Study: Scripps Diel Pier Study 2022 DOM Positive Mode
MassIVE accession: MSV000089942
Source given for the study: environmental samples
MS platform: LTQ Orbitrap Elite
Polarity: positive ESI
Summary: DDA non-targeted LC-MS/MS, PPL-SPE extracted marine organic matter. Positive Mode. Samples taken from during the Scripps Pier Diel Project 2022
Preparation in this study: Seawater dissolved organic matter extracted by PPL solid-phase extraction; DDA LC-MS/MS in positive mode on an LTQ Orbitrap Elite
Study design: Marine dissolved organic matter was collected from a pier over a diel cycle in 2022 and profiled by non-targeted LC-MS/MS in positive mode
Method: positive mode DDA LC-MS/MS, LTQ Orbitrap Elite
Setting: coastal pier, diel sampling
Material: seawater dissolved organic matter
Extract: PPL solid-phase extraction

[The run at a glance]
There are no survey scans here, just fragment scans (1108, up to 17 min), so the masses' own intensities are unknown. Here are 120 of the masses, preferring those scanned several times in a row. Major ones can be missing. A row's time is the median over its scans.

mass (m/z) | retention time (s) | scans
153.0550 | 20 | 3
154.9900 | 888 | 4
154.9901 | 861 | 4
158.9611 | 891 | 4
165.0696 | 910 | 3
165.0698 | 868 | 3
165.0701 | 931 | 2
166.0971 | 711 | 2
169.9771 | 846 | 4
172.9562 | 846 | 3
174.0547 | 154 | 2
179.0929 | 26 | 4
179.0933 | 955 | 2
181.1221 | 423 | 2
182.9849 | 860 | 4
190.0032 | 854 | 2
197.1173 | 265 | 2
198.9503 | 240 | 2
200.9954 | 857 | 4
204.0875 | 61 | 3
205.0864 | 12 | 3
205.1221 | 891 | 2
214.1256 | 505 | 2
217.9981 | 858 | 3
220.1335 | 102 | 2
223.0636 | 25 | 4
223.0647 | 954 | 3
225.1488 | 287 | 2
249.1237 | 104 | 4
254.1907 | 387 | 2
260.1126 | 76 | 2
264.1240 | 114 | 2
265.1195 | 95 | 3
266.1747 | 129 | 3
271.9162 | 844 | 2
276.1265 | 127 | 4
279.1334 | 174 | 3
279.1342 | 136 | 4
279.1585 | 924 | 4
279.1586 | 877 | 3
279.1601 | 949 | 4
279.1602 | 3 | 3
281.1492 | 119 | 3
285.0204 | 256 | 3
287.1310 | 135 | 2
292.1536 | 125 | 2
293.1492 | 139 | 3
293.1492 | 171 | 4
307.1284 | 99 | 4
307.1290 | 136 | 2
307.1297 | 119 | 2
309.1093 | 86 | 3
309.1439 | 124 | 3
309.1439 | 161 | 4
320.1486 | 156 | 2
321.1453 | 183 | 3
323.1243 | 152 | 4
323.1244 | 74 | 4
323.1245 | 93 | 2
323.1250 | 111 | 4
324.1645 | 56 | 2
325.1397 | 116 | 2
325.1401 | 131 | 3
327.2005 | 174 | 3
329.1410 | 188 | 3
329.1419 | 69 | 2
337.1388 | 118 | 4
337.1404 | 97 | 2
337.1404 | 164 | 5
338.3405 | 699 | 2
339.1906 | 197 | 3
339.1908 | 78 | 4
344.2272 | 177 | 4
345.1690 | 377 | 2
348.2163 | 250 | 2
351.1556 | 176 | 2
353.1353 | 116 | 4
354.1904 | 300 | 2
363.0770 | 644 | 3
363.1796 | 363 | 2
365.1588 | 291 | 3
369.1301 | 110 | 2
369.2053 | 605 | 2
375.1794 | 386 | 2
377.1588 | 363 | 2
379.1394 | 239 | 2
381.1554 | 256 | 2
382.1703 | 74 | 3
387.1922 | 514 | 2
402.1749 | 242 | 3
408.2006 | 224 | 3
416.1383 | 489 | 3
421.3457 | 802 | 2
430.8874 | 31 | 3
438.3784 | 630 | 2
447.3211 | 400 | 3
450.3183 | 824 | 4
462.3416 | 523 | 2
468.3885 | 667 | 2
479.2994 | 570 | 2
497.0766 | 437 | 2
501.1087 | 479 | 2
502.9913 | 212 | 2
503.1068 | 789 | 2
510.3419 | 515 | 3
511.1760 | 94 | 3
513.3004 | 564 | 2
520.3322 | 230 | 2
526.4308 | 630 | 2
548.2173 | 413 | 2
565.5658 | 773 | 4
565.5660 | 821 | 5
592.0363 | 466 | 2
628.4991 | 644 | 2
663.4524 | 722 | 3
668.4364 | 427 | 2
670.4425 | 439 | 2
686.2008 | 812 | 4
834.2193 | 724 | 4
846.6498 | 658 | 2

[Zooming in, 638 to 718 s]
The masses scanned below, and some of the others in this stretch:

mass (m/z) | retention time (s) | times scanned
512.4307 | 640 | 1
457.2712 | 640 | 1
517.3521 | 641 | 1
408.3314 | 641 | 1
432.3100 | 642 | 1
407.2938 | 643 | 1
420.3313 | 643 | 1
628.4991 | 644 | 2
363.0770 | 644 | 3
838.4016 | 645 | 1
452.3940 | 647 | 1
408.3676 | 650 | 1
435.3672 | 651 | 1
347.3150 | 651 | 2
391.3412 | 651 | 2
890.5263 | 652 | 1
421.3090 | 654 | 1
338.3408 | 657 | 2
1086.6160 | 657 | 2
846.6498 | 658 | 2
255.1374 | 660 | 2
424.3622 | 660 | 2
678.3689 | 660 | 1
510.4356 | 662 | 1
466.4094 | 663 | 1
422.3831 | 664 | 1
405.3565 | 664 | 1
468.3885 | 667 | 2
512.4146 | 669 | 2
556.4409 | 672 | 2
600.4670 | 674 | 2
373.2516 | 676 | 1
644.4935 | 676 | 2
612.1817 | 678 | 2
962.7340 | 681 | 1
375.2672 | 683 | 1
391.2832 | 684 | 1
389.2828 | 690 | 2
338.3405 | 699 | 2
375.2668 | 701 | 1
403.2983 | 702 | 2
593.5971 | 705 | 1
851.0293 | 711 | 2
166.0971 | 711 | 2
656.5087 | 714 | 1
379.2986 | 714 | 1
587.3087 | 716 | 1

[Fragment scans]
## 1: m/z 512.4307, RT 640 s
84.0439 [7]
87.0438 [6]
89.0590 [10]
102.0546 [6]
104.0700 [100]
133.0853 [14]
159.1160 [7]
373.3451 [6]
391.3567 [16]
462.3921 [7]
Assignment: Ion C30H58NO5+, likely [M+H]+ of C30H57NO5; structure open.
Fragment ions: m/z 462.3921 C29H52NO3+; m/z 391.3567 C26H47O2+; m/z 159.1160 C12H15+; m/z 104.0700 C4H10NO2+; m/z 102.0546 C4H8NO2+; m/z 87.0438 C4H7O2+; m/z 84.0439 C4H6NO+

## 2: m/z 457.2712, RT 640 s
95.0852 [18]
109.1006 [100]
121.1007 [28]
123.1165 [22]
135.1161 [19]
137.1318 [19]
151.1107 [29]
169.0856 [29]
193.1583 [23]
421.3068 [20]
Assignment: Candidate ion formulas, none certain: C24H42O6P+ 0.56. The first would be C24H41O6P as [M+H]+. Assuming C24H42O6P+: peaks explained: 193.1583 C13H21O+, 169.0856 C9H13O3+, 151.1107 C10H15O+, 137.1318 C10H17+, 135.1161 C10H15+, 123.1165 C9H15+, 121.1007 C9H13+, 109.1006 C8H13+, 95.0852 C7H11+.

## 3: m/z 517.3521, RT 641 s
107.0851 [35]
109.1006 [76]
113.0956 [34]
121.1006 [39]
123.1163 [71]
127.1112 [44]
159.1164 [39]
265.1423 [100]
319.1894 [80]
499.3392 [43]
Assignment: Composition C31H49O6+; not identified further.
Fragment ions: m/z 499.3392 C31H47O5+; m/z 319.1894 C19H27O4+; m/z 265.1423 C15H21O4+; m/z 159.1164 C12H15+; m/z 127.1112 C8H15O+; m/z 123.1163 C9H15+; m/z 121.1006 C9H13+; m/z 113.0956 C7H13O+; m/z 109.1006 C8H13+; m/z 107.0851 C8H11+

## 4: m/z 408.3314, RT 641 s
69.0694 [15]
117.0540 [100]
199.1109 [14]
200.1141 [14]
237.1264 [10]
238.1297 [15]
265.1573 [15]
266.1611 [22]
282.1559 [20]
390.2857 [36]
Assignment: By mass alone: 117.0540 C5H9O3+, 69.0694 C5H9+.

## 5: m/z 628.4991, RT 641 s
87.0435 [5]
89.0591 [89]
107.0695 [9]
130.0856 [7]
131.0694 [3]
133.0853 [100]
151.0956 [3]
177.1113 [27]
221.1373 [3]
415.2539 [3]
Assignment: Ion C32H70NO10+, likely [M+NH4]+ of C32H66O10; structure open. Class: Organooxygen compounds.
Possible structures for C32H66O10 [M+NH4]+ (probability): 46% CCCCCCCCCCCCCCOCCOCCOCCOCCOCCOCCOCCOCCOCCO; 54% something else
Fragment ions: m/z 177.1113 C8H17O4+; m/z 133.0853 C6H13O3+; m/z 107.0695 C4H11O3+; m/z 89.0591 C4H9O2+; m/z 87.0435 C4H7O2+

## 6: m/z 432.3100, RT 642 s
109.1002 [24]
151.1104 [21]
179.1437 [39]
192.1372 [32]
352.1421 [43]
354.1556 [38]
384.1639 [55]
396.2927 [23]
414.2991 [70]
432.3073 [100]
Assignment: Composition C26H42NO4+; not identified further.

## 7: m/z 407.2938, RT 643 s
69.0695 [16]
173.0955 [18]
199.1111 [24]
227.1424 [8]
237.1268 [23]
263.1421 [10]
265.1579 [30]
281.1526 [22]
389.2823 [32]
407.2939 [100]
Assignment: Composition C28H39O2+; not identified further.
Fragment ions: m/z 407.2939 precursor; m/z 389.2823 C28H37O+; m/z 281.1526 C19H21O2+; m/z 265.1579 C19H21O+; m/z 263.1421 C19H19O+; m/z 237.1268 C17H17O+; m/z 227.1424 C16H19O+; m/z 199.1111 C14H15O+; m/z 173.0955 C12H13O+; m/z 69.0695 C5H9+

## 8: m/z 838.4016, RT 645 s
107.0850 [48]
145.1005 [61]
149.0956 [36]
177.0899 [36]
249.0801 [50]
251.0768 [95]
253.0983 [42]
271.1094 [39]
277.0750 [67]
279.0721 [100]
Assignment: By mass alone: 149.0956 C10H13O+, 145.1005 C11H13+, 107.0850 C8H11+.

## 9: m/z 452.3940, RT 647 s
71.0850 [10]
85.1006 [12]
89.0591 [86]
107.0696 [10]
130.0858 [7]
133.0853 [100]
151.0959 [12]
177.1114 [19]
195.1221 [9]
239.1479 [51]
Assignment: Tentatively CCCCCCCCCCCCCCOCCOCCOCCOCCOCCO or a related isomer (C24H50O6, [M+NH4]+). Class: Organooxygen compounds.
Fragment ions: m/z 239.1479 C10H23O6+; m/z 195.1221 C8H19O5+; m/z 151.0959 C6H15O4+; m/z 107.0696 C4H11O3+; m/z 85.1006 C6H13+; m/z 71.0850 C5H11+

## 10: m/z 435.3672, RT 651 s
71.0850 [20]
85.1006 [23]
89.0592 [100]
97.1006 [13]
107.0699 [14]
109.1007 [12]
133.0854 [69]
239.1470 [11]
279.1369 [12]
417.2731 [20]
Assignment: Comes out with scan 9, and together they fit one molecule, C24H50O6, as [M+NH4]+ there and [M+H]+ here. So this ion is probably C24H51O6+.
Possible structures for C24H50O6 [M+H]+ (probability): 53% CCCCCCCCCCCCCCOCCOCCOCCOCCOCCO; 47% something else
Fragment ions: m/z 239.1470 C10H23O6+; m/z 109.1007 C8H13+; m/z 107.0699 C4H11O3+; m/z 97.1006 C7H13+; m/z 85.1006 C6H13+; m/z 71.0850 C5H11+

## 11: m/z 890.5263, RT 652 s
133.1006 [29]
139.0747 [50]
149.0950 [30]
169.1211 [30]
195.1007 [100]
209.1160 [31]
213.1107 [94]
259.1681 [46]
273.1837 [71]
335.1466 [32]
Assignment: Ion C48H76NO14+, likely [M+NH4]+ of C48H72O14; structure open.
Fragment ions: m/z 335.1466 C18H23O6+; m/z 273.1837 C18H25O2+; m/z 259.1681 C17H23O2+; m/z 213.1107 C11H17O4+; m/z 209.1160 C12H17O3+; m/z 195.1007 C11H15O3+; m/z 169.1211 C10H17O2+; m/z 149.0950 C10H13O+; m/z 139.0747 C8H11O2+; m/z 133.1006 C10H13+

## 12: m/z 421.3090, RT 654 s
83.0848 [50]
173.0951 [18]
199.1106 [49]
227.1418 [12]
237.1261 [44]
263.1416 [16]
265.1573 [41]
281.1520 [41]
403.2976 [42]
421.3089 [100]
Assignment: Composition C29H41O2+; not identified further.
Fragment ions: m/z 421.3089 precursor; m/z 403.2976 C29H39O+; m/z 281.1520 C19H21O2+; m/z 265.1573 C19H21O+; m/z 263.1416 C19H19O+; m/z 237.1261 C17H17O+; m/z 227.1418 C16H19O+; m/z 199.1106 C14H15O+; m/z 173.0951 C12H13O+; m/z 83.0848 C6H11+

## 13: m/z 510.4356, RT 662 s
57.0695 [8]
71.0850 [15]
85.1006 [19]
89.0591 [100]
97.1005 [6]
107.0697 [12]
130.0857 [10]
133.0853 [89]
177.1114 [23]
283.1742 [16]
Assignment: Ion C27H60NO7+, likely [M+NH4]+ of C27H56O7; structure open. Class: Organooxygen compounds.
Possible structures for C27H56O7 [M+NH4]+ (probability): 50% CCCCCCCCCCCCCCCOCCOCCOCCOCCOCCOCCO; 50% something else
Fragment ions: m/z 283.1742 C12H27O7+; m/z 107.0697 C4H11O3+; m/z 97.1005 C7H13+; m/z 85.1006 C6H13+; m/z 71.0850 C5H11+; m/z 57.0695 C4H9+

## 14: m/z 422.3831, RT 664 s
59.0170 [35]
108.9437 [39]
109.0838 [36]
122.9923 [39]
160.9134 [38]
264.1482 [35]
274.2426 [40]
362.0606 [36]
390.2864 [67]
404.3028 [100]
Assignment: Composition C23H52NO5+; not identified further. This ion alone may not settle the call.

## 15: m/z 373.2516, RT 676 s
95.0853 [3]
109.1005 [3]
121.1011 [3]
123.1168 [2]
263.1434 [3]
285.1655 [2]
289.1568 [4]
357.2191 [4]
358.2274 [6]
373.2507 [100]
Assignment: Best ion formula, uncertain: C27H33O+. A better scan would help confirm this.
Fragment ions: m/z 373.2507 precursor; m/z 358.2274 C26H30O+•; m/z 357.2191 C26H29O+; m/z 289.1568 C21H21O+; m/z 123.1168 C9H15+; m/z 121.1011 C9H13+; m/z 109.1005 C8H13+; m/z 95.0853 C7H11+

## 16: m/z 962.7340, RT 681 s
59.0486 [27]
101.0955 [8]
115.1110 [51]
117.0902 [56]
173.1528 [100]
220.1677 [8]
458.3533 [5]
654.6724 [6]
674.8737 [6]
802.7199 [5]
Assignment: By mass alone: 173.1528 C10H21O2+, 117.0902 C6H13O2+, 115.1110 C7H15O+, 101.0955 C6H13O+, 59.0486 C3H7O+.

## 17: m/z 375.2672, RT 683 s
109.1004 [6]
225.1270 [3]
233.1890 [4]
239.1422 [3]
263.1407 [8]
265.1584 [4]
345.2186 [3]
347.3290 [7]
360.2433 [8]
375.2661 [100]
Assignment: Best ion formula, uncertain: C27H35O+. A better scan would help confirm this.
Fragment ions: m/z 375.2661 precursor; m/z 360.2433 C26H32O+•; m/z 345.2186 C25H29O+; m/z 265.1584 C19H21O+; m/z 263.1407 C19H19O+; m/z 239.1422 C17H19O+; m/z 233.1890 C16H25O+; m/z 225.1270 C16H17O+; m/z 109.1004 C8H13+

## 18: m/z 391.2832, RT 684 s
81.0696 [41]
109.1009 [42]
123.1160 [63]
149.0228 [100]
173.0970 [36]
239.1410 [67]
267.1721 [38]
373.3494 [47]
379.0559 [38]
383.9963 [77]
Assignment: Best ion formula, uncertain: C24H39O4+.

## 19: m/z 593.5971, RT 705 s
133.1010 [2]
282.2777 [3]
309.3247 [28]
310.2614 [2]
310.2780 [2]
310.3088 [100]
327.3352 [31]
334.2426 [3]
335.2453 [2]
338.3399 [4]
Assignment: [M+H]+ of C38H76N2O2; probably CCCCCCCCCCCCCCCCCC(=O)NCCNC(=O)CCCCCCCCCCCCCCCCC or a near isomer. Class: Fatty Acyls.
Fragment ions: m/z 327.3352 C20H43N2O+; m/z 310.3088 C20H40NO+; m/z 309.3247 C20H41N2+

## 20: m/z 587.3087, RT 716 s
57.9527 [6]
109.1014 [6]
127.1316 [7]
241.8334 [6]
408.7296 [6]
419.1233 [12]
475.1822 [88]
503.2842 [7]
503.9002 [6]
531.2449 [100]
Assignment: Neutral losses: C4H8 to 531.2449.

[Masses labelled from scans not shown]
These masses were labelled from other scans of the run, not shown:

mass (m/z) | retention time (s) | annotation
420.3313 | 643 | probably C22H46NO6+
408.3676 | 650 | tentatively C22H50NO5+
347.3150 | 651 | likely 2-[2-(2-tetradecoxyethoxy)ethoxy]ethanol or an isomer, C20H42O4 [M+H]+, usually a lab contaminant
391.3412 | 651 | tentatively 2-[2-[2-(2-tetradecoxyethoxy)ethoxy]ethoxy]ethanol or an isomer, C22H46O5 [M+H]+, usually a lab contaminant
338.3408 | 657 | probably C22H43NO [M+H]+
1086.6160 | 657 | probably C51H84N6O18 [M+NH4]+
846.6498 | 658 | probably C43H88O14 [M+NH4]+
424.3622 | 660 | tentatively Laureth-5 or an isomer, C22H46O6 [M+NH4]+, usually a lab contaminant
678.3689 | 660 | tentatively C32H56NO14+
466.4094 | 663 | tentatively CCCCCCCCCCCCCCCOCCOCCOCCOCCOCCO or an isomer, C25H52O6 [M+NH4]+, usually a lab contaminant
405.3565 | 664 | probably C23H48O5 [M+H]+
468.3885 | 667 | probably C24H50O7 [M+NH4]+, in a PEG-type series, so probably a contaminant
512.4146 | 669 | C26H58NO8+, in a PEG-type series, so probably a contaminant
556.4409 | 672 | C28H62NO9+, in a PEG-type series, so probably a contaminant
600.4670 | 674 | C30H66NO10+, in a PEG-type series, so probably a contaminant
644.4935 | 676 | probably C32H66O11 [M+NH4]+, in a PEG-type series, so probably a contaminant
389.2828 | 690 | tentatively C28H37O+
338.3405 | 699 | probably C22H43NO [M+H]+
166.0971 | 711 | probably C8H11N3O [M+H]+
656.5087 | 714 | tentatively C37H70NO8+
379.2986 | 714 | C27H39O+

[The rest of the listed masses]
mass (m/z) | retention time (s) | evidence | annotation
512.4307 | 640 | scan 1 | probably C30H57NO5 [M+H]+
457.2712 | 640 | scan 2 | unknown
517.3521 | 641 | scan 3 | C31H49O6+
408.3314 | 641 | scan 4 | unknown
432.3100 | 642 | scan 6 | probably C26H42NO4+
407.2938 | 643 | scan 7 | C28H39O2+
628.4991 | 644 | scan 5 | probably C32H66O10 [M+NH4]+
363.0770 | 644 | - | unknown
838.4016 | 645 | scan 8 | unknown
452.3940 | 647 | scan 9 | tentatively CCCCCCCCCCCCCCOCCOCCOCCOCCOCCO or an isomer, C24H50O6 [M+NH4]+, usually a lab contaminant
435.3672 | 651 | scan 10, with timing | probably [M+H]+ of the molecule that gives 452.3940 (tentatively CCCCCCCCCCCCCCOCCOCCOCCOCCOCCO or an isomer), usually a lab contaminant
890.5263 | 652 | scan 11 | probably C48H72O14 [M+NH4]+
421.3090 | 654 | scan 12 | C29H41O2+
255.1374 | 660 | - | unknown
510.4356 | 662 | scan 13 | probably C27H56O7 [M+NH4]+
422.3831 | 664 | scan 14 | probably C23H52NO5+
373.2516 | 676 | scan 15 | tentatively C27H33O+
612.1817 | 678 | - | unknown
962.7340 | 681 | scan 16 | unknown
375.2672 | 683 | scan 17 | tentatively C27H35O+
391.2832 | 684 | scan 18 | tentatively C24H39O4+
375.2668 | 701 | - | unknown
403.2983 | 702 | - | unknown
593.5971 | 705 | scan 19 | likely CCCCCCCCCCCCCCCCCC(=O)NCCNC(=O)CCCCCCCCCCCCCCCCC or an isomer, C38H76N2O2 [M+H]+, usually a lab contaminant
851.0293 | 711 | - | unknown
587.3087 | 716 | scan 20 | unknown

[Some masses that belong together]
- At 647 s, 2 masses probably come from one molecule, tentatively CCCCCCCCCCCCCCOCCOCCOCCOCCOCCO or an isomer (C24H50O6), usually a lab contaminant: 452.3940 [M+NH4]+ and 435.3672 [M+H]+.